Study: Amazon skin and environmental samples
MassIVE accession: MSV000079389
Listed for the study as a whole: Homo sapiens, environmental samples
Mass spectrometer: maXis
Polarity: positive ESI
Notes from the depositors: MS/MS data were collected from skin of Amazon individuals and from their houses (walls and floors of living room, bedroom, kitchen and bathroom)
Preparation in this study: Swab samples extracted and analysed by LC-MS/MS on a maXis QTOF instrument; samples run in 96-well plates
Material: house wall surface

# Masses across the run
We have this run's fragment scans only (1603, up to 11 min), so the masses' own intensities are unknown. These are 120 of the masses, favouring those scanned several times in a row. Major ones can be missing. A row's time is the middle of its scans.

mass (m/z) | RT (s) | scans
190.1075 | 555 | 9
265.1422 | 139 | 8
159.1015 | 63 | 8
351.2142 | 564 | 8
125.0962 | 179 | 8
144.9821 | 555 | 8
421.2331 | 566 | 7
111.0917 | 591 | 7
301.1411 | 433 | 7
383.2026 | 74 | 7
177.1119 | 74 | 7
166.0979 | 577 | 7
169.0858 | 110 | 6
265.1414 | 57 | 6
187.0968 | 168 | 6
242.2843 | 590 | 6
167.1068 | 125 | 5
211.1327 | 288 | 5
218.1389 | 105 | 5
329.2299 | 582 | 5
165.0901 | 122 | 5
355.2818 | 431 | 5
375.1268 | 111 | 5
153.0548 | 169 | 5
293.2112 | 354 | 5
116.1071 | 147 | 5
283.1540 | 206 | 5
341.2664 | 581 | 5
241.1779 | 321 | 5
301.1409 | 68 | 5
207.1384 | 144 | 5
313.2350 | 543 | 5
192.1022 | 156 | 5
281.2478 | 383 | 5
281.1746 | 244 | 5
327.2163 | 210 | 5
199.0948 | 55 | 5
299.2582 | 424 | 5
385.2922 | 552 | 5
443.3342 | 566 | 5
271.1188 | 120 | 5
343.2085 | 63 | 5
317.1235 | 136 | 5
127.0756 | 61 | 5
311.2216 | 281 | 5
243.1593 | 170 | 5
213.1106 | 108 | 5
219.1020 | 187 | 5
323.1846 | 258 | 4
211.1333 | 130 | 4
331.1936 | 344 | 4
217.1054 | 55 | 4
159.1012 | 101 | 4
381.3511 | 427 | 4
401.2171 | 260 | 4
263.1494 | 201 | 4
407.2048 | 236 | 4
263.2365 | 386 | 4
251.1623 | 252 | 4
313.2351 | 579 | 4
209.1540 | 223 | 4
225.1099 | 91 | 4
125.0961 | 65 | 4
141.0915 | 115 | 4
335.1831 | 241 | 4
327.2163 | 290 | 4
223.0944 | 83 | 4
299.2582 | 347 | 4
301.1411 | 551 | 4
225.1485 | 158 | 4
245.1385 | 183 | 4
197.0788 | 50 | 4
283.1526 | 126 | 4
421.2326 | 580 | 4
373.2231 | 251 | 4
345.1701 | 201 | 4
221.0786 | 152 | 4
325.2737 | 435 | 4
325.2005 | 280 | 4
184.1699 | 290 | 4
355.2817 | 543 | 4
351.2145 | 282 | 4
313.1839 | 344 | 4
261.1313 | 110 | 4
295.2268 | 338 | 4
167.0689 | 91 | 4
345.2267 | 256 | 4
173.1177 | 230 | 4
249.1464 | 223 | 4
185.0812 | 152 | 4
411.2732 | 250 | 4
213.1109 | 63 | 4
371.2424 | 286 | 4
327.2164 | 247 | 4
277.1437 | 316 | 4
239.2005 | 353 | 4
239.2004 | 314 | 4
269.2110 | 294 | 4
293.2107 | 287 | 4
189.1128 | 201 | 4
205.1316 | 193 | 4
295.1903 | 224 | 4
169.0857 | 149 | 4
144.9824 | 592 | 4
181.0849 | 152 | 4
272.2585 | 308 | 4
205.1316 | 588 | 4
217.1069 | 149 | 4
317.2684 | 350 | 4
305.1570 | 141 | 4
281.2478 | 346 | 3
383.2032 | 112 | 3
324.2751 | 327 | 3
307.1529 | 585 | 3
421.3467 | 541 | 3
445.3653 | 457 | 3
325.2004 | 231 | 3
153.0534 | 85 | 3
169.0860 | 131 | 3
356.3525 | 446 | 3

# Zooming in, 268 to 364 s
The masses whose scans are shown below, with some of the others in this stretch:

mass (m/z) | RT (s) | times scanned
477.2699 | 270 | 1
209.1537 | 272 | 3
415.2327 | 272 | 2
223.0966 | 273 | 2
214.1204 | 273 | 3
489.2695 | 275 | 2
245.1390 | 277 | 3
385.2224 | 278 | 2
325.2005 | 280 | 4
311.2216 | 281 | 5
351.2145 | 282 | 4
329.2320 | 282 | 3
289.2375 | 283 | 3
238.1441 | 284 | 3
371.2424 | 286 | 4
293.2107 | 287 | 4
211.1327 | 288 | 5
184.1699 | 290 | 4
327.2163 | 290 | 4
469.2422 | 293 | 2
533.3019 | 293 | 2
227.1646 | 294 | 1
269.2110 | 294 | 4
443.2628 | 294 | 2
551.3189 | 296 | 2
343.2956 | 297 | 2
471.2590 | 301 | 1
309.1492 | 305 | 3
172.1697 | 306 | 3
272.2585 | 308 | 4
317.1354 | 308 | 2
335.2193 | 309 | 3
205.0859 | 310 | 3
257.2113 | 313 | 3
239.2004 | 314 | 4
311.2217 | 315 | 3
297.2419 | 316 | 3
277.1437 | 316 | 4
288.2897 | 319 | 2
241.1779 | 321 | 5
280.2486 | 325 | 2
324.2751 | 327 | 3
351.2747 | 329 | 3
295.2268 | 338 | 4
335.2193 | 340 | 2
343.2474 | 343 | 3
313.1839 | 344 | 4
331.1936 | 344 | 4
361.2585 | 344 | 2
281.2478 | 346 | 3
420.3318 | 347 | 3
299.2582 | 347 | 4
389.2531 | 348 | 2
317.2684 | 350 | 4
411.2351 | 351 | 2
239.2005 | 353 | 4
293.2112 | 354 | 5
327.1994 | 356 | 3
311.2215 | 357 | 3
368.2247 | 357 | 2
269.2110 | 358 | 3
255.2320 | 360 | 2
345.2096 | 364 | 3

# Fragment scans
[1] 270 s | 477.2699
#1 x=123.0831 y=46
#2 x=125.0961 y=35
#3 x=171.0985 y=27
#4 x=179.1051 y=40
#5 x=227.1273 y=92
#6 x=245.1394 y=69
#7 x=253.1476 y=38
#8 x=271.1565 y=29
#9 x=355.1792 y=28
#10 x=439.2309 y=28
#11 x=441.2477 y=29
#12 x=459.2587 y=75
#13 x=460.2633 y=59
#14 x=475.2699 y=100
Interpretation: Mass differences fit H2O to 459.2587, 2 H2O to 441.2477. No confident formula. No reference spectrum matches.

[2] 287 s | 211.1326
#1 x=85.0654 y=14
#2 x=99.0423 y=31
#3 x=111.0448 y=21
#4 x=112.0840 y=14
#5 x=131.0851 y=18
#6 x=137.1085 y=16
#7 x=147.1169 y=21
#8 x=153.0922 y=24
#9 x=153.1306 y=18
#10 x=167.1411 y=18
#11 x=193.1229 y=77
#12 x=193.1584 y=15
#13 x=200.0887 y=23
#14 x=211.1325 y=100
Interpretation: Composition C12H19O3+; not identified further.

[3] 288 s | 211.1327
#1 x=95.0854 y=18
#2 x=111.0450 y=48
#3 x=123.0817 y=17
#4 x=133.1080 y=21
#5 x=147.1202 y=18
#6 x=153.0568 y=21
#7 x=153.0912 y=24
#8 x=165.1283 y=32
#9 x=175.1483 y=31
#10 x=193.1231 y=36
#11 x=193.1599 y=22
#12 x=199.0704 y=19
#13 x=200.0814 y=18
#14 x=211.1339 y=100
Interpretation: Composition C12H19O3+; not identified further.

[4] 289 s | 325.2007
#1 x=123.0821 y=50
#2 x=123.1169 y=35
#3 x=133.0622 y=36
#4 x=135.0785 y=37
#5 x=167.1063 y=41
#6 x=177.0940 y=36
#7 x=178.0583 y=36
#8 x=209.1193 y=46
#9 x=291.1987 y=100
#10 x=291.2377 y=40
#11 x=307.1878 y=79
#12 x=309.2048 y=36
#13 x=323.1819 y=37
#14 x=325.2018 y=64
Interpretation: Ion formula probably C18H29O5+. A better scan would help confirm this.

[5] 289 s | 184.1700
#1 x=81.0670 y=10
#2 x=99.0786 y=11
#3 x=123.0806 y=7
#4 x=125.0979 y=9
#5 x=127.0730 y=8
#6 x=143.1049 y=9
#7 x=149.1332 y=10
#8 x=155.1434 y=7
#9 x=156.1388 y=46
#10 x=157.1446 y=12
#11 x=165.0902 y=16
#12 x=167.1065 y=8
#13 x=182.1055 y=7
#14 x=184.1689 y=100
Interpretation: C11H22NO+; most likely C11H21NO as [M+H]+. No structure assigned.

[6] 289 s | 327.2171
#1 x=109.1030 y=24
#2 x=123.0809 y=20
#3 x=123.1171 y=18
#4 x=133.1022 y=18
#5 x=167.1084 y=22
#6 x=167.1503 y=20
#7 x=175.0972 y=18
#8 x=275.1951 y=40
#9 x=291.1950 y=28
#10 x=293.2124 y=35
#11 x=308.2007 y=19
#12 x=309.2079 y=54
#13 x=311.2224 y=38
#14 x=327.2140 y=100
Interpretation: Mass differences fit 2 H2O to 291.1950. By mass alone: 133.1022 C10H13+, 123.1171 C9H15+, 123.0809 C8H11O+. No confident formula. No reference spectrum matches.

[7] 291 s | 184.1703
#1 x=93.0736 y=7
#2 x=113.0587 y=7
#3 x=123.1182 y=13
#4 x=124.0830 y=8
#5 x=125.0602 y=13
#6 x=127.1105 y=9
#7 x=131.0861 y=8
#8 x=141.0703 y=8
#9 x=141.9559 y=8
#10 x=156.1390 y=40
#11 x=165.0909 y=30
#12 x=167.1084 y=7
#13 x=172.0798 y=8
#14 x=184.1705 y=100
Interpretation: C11H22NO+; most likely C11H21NO as [M+H]+. No structure assigned.

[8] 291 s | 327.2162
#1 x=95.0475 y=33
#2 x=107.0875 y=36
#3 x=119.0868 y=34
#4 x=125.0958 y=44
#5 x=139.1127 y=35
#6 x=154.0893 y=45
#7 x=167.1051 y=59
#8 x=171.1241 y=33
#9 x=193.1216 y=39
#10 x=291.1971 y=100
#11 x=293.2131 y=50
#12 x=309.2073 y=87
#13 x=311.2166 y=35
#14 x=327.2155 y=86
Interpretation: Ion formula probably C18H31O5+.

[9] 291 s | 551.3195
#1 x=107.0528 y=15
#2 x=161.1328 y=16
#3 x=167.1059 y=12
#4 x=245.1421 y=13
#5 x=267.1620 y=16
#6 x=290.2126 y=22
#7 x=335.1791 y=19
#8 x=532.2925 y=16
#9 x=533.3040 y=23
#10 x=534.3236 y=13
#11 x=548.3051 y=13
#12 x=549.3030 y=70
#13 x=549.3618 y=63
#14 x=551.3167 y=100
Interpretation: Ion formula probably C28H48NaO9+.

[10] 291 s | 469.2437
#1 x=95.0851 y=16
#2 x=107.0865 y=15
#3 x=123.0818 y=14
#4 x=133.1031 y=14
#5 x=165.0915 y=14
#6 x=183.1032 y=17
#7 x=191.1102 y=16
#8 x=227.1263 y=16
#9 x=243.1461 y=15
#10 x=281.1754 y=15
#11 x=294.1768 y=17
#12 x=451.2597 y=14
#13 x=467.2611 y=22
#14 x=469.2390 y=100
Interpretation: Ion formula probably C22H38NaO9+. This ion alone may not settle the call.

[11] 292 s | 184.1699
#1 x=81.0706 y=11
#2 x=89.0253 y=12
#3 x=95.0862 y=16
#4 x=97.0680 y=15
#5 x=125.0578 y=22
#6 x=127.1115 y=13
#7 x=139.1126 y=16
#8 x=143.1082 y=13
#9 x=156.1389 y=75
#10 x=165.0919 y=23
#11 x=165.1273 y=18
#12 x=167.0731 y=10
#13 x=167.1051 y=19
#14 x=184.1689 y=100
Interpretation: C11H22NO+; most likely C11H21NO as [M+H]+. No structure assigned.

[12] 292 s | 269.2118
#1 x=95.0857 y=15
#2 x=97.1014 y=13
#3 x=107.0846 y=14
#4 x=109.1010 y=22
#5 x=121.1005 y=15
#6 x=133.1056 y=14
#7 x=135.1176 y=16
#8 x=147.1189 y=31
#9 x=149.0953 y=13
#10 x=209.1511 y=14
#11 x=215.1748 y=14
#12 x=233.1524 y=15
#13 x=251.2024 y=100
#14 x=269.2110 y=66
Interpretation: Ion formula probably C16H29O3+.

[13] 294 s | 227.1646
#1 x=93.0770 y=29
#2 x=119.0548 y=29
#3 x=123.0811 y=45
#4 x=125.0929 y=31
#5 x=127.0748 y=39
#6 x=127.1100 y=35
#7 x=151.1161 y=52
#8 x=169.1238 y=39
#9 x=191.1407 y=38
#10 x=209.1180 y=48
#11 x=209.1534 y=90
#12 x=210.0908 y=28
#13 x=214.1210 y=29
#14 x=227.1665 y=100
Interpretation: Mass differences fit H2O to 209.1534. By mass alone: 123.0811 C8H11O+. No confident formula. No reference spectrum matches.

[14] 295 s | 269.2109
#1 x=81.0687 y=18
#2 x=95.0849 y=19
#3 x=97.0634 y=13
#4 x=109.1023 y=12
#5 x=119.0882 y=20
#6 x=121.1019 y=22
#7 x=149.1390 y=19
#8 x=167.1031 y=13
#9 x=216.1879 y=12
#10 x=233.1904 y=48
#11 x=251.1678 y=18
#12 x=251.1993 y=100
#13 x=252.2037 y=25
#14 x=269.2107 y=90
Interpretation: Composition C16H29O3+; not identified further.

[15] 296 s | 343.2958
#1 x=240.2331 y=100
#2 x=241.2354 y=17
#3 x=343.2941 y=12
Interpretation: Composition C19H39N2O3+; not identified further. Likely class: Carboxylic acids and derivatives.
Annotated peaks: 343.2941 = C19H39N2O3+ precursor; 240.2331 = C15H30NO+

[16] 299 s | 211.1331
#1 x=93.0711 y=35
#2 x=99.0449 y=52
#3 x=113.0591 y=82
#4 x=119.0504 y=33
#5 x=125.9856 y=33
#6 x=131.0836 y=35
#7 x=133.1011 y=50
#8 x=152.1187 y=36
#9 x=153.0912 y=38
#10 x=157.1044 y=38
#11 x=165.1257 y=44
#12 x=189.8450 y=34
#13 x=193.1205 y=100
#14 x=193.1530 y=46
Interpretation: By mass alone: 133.1011 C10H13+, 99.0449 C5H7O2+. No confident formula. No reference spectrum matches.

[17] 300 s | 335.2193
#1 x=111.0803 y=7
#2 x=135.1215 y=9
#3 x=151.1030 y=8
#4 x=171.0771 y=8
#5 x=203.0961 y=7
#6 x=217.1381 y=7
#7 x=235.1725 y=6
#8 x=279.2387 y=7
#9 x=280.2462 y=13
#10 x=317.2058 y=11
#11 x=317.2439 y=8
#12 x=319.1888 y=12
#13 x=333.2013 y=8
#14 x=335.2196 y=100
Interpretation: Ion formula probably C18H32NaO4+.

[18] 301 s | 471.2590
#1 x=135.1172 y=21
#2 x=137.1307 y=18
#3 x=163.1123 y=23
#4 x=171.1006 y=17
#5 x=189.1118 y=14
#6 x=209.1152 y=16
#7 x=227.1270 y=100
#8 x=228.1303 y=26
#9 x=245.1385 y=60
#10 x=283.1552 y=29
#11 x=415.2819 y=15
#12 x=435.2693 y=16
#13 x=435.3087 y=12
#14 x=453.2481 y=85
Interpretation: Mass differences fit H2O to 453.2481. By mass alone: 163.1123 C11H15O+, 135.1172 C10H15+. Formula candidates: C22H40NaO9+, score 0.27; C23H36N4NaO5+, score 0.09. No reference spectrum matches.

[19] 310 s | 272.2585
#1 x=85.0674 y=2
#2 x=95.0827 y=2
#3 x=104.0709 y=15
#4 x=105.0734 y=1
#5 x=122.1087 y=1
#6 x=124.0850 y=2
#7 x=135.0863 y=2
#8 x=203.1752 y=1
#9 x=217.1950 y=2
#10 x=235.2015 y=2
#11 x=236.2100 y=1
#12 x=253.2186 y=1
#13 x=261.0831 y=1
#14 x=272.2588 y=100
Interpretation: Composition C16H34NO2+; not identified further.
Annotated peaks: 272.2588 = C16H34NO2+ precursor; 104.0709 = C4H10NO2+

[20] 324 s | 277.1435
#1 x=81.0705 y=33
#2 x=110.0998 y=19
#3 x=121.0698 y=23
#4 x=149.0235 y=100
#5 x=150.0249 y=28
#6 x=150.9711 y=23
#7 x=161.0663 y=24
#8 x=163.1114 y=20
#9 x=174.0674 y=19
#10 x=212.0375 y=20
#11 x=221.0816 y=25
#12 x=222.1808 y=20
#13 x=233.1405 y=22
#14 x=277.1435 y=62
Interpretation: Composition C16H21O4+; not identified further. Some main peaks are unassigned, so the spectrum may be mixed.

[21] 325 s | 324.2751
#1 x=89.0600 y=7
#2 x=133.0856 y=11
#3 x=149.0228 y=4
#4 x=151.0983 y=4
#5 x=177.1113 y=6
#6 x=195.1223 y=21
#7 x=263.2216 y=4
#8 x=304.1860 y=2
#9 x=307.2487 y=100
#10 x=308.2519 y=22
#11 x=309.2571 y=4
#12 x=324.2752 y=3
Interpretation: C16H38NO5+; most likely C16H34O5 as [M+NH4]+. No structure assigned. Likely class: Organooxygen compounds.
Ranked candidates for C16H34O5 [M+NH4]+: CCCCCCCCOCCOCCOCCOCCO: 47%; 2-[2-[2-[2-(6-methylheptoxy)ethoxy]ethoxy]ethoxy]ethanol, CC(C)CCCCCOCCOCCOCCOCCO: 11%; 2-[2-[2-[2-(5-methylheptoxy)ethoxy]ethoxy]ethoxy]ethanol, CCC(C)CCCCOCCOCCOCCOCCO: 9%; 2-[2-[2-[2-(3-methylheptoxy)ethoxy]ethoxy]ethoxy]ethanol, CCCCC(C)CCOCCOCCOCCOCCO: 6%; not listed: 27%
Annotated peaks: 324.2752 = C16H38NO5+ precursor; 307.2487 = C16H35O5+ (NH3 lost); 195.1223 = C8H19O5+; 177.1113 = C8H17O4+; 133.0856 = C6H13O3+; 89.0600 = C4H9O2+

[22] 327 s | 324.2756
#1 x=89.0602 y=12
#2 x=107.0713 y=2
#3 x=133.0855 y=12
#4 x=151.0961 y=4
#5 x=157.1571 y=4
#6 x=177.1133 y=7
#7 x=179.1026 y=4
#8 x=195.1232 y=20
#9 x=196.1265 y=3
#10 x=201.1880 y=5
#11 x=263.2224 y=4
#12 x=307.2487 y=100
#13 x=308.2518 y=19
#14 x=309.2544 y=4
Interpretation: C16H38NO5+; most likely C16H34O5 as [M+NH4]+. No structure assigned. Likely class: Organooxygen compounds.
Ranked candidates for C16H34O5 [M+NH4]+: CCCCCCCCOCCOCCOCCOCCO: 47%; 2-[2-[2-[2-(6-methylheptoxy)ethoxy]ethoxy]ethoxy]ethanol, CC(C)CCCCCOCCOCCOCCOCCO: 11%; 2-[2-[2-[2-(5-methylheptoxy)ethoxy]ethoxy]ethoxy]ethanol, CCC(C)CCCCOCCOCCOCCOCCO: 9%; 2-[2-[2-[2-(3-methylheptoxy)ethoxy]ethoxy]ethoxy]ethanol, CCCCC(C)CCOCCOCCOCCOCCO: 6%; not listed: 27%
Annotated peaks: 307.2487 = C16H35O5+ (NH3 lost); 263.2224 = C14H31O4+ (C2H7NO lost); 195.1232 = C8H19O5+; 177.1133 = C8H17O4+; 151.0961 = C6H15O4+; 133.0855 = C6H13O3+; 89.0602 = C4H9O2+

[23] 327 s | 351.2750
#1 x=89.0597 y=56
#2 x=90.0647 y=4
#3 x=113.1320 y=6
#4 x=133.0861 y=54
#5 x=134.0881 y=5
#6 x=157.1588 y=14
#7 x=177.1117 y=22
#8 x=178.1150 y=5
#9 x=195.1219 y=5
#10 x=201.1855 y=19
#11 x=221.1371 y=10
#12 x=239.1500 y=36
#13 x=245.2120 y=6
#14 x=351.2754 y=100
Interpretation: C18H39O6+; most likely C18H38O6 as [M+H]+. No structure assigned. Likely class: Organooxygen compounds.
Ranked candidates for C18H38O6 [M+H]+: 3,6,9,12,15-Pentaoxatricosan-1-ol, CCCCCCCCOCCOCCOCCOCCOCCO: 27%; not listed: 73%
Annotated peaks: 351.2754 = C18H39O6+ precursor; 245.2120 = C14H29O3+; 239.1500 = C10H23O6+; 221.1371 = C10H21O5+; 201.1855 = C12H25O2+; 195.1219 = C8H19O5+; 177.1117 = C8H17O4+; 157.1588 = C10H21O+; 133.0861 = C6H13O3+; 113.1320 = C8H17+; 89.0597 = C4H9O2+

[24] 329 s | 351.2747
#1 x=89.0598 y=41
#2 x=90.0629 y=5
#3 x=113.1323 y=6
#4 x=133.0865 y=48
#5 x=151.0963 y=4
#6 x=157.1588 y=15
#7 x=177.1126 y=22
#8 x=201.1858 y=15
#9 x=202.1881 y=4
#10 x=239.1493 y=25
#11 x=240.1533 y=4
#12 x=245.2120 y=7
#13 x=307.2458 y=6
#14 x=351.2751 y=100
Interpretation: C18H39O6+; most likely C18H38O6 as [M+H]+. No structure assigned. Likely class: Organooxygen compounds.
Ranked candidates for C18H38O6 [M+H]+: 3,6,9,12,15-Pentaoxatricosan-1-ol, CCCCCCCCOCCOCCOCCOCCOCCO: 27%; not listed: 73%
Annotated peaks: 351.2751 = C18H39O6+ precursor; 245.2120 = C14H29O3+; 239.1493 = C10H23O6+; 201.1858 = C12H25O2+; 177.1126 = C8H17O4+; 157.1588 = C10H21O+; 151.0963 = C6H15O4+; 133.0865 = C6H13O3+; 113.1323 = C8H17+; 89.0598 = C4H9O2+

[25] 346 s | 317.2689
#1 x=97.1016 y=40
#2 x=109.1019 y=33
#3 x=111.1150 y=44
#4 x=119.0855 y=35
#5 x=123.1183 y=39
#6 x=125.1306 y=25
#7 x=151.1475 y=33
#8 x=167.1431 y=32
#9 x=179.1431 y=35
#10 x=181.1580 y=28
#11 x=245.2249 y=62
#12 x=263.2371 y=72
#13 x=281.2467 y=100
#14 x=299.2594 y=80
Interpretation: C18H37O4+; most likely C18H36O4 as [M+H]+. No structure assigned. Likely class: Fatty Acyls.
Ranked candidates for C18H36O4 [M+H]+: 9,10-Dihydroxystearic acid, CCCCCCCCC(O)C(O)CCCCCCCC(=O)O: 4%; 9,12-dihydroxy stearic acid, CCCCCCC(O)CCC(O)CCCCCCCC(=O)O: 3%; 9,18-dihydroxyoctadecanoic acid, O=C(O)CCCCCCCC(O)CCCCCCCCCO: 3%; not listed: 90%
Annotated peaks: 299.2594 = C18H35O3+ (H2O lost); 281.2467 = C18H33O2+ (2 H2O lost); 263.2371 = C18H31O+ (3 H2O lost); 245.2249 = C18H29+; 167.1431 = C11H19O+; 151.1475 = C11H19+; 119.0855 = C9H11+; 109.1019 = C8H13+; 97.1016 = C7H13+

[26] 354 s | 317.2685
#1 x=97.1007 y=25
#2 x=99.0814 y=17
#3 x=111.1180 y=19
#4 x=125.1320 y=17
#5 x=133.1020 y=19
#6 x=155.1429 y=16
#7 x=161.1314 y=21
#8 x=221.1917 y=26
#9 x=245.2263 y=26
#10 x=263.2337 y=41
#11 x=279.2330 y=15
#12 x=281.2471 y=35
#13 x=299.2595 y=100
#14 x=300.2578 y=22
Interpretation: C18H37O4+; most likely C18H36O4 as [M+H]+. No structure assigned.
Ranked candidates for C18H36O4 [M+H]+: 10,18-dihydroxyoctadecanoic acid, O=C(O)CCCCCCCCC(O)CCCCCCCCO: 6%; 9,10-Dihydroxystearic acid, CCCCCCCCC(O)C(O)CCCCCCCC(=O)O: 6%; not listed: 88%
Annotated peaks: 299.2595 = C18H35O3+ (H2O lost); 281.2471 = C18H33O2+ (2 H2O lost); 245.2263 = C18H29+; 161.1314 = C12H17+; 155.1429 = C10H19O+; 133.1020 = C10H13+; 125.1320 = C9H17+; 99.0814 = C6H11O+; 97.1007 = C7H13+

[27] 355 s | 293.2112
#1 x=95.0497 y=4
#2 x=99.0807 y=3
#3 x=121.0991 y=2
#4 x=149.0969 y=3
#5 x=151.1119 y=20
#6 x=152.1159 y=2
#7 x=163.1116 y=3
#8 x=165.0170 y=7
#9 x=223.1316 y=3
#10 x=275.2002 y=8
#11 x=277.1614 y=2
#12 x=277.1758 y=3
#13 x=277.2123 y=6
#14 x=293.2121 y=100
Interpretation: Composition C18H29O3+; not identified further.
Annotated peaks: 293.2121 = C18H29O3+ precursor; 275.2002 = C18H27O2+ (H2O lost); 223.1316 = C13H19O3+ (C5H10 lost); 163.1116 = C11H15O+; 151.1119 = C10H15O+; 149.0969 = C10H13O+; 99.0807 = C6H11O+; 95.0497 = C6H7O+

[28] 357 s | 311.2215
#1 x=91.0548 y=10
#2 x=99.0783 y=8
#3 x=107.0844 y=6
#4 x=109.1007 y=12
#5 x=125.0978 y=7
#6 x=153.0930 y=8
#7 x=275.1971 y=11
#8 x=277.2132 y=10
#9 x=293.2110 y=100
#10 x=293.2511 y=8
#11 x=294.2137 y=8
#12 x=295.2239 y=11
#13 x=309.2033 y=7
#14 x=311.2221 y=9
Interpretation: C18H31O4+; most likely C18H30O4 as [M+H]+. No structure assigned.
Annotated peaks: 311.2221 = C18H31O4+ precursor; 293.2110 = C18H29O3+ (H2O lost); 109.1007 = C8H13+; 91.0548 = C7H7+

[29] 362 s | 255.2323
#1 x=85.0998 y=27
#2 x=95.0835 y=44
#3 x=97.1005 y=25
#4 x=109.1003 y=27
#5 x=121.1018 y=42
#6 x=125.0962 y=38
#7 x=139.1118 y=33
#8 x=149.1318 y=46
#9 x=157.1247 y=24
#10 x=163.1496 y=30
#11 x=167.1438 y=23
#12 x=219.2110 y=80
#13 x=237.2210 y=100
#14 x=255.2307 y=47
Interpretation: Composition C16H31O2+; not identified further.
Annotated peaks: 255.2307 = C16H31O2+ precursor; 237.2210 = C16H29O+ (H2O lost); 219.2110 = C16H27+ (2 H2O lost); 167.1438 = C11H19O+ (C5H12O lost); 139.1118 = C9H15O+; 125.0962 = C8H13O+; 121.1018 = C9H13+; 109.1003 = C8H13+; 97.1005 = C7H13+

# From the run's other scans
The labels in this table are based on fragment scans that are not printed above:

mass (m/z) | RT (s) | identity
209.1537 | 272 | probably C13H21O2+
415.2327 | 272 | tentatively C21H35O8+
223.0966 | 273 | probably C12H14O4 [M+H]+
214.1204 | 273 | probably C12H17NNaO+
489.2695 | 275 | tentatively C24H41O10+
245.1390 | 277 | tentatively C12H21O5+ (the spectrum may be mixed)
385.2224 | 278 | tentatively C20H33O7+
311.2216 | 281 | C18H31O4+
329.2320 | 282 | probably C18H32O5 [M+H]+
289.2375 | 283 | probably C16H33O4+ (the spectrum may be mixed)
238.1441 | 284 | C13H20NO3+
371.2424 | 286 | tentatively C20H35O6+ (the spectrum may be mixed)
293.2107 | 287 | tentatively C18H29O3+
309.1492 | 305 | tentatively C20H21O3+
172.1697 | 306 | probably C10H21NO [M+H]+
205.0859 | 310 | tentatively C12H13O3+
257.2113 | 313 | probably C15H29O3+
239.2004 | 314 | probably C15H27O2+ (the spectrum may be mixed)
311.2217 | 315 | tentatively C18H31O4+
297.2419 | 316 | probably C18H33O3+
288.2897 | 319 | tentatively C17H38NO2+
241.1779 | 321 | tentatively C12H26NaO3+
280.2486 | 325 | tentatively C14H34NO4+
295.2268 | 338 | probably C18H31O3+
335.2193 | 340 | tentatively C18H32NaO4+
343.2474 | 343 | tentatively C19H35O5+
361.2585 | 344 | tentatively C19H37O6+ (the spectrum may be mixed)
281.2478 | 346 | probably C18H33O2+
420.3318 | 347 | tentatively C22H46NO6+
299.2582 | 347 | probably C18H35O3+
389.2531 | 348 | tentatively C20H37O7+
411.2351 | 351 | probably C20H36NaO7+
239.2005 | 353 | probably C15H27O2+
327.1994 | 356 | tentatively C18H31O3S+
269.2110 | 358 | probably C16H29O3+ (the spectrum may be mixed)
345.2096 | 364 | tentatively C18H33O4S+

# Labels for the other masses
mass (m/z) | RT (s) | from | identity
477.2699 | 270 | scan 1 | unknown
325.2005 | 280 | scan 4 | tentatively C18H29O5+
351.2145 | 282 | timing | probably [M+Na]+ of the molecule that gives 329.2320 (C18H32O5)
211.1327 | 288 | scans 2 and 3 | probably C12H19O3+
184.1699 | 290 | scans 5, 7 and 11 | probably C11H21NO [M+H]+
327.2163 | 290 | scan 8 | tentatively C18H31O5+
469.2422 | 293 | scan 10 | tentatively C22H38NaO9+
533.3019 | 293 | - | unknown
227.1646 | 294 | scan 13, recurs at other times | unknown (perhaps background, or a peak's tail)
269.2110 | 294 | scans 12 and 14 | tentatively C16H29O3+
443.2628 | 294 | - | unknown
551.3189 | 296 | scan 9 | tentatively C28H48NaO9+
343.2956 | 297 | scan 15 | C19H39N2O3+
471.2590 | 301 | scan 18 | unknown
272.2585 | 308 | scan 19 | C16H34NO2+
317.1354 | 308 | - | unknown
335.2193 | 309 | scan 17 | tentatively C18H32NaO4+
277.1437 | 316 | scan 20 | probably C16H21O4+ (the spectrum may be mixed)
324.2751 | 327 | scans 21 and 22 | probably C16H34O5 [M+NH4]+
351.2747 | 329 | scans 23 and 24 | probably C18H38O6 [M+H]+
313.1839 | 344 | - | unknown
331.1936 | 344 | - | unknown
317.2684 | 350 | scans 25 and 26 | probably C18H36O4 [M+H]+
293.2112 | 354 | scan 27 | C18H29O3+
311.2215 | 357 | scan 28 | probably C18H30O4 [M+H]+
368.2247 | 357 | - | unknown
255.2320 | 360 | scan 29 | C16H31O2+

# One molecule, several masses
- At 282 s, 2 masses probably come from one molecule, C18H32O5: 329.2320 [M+H]+ and 351.2145 [M+Na]+.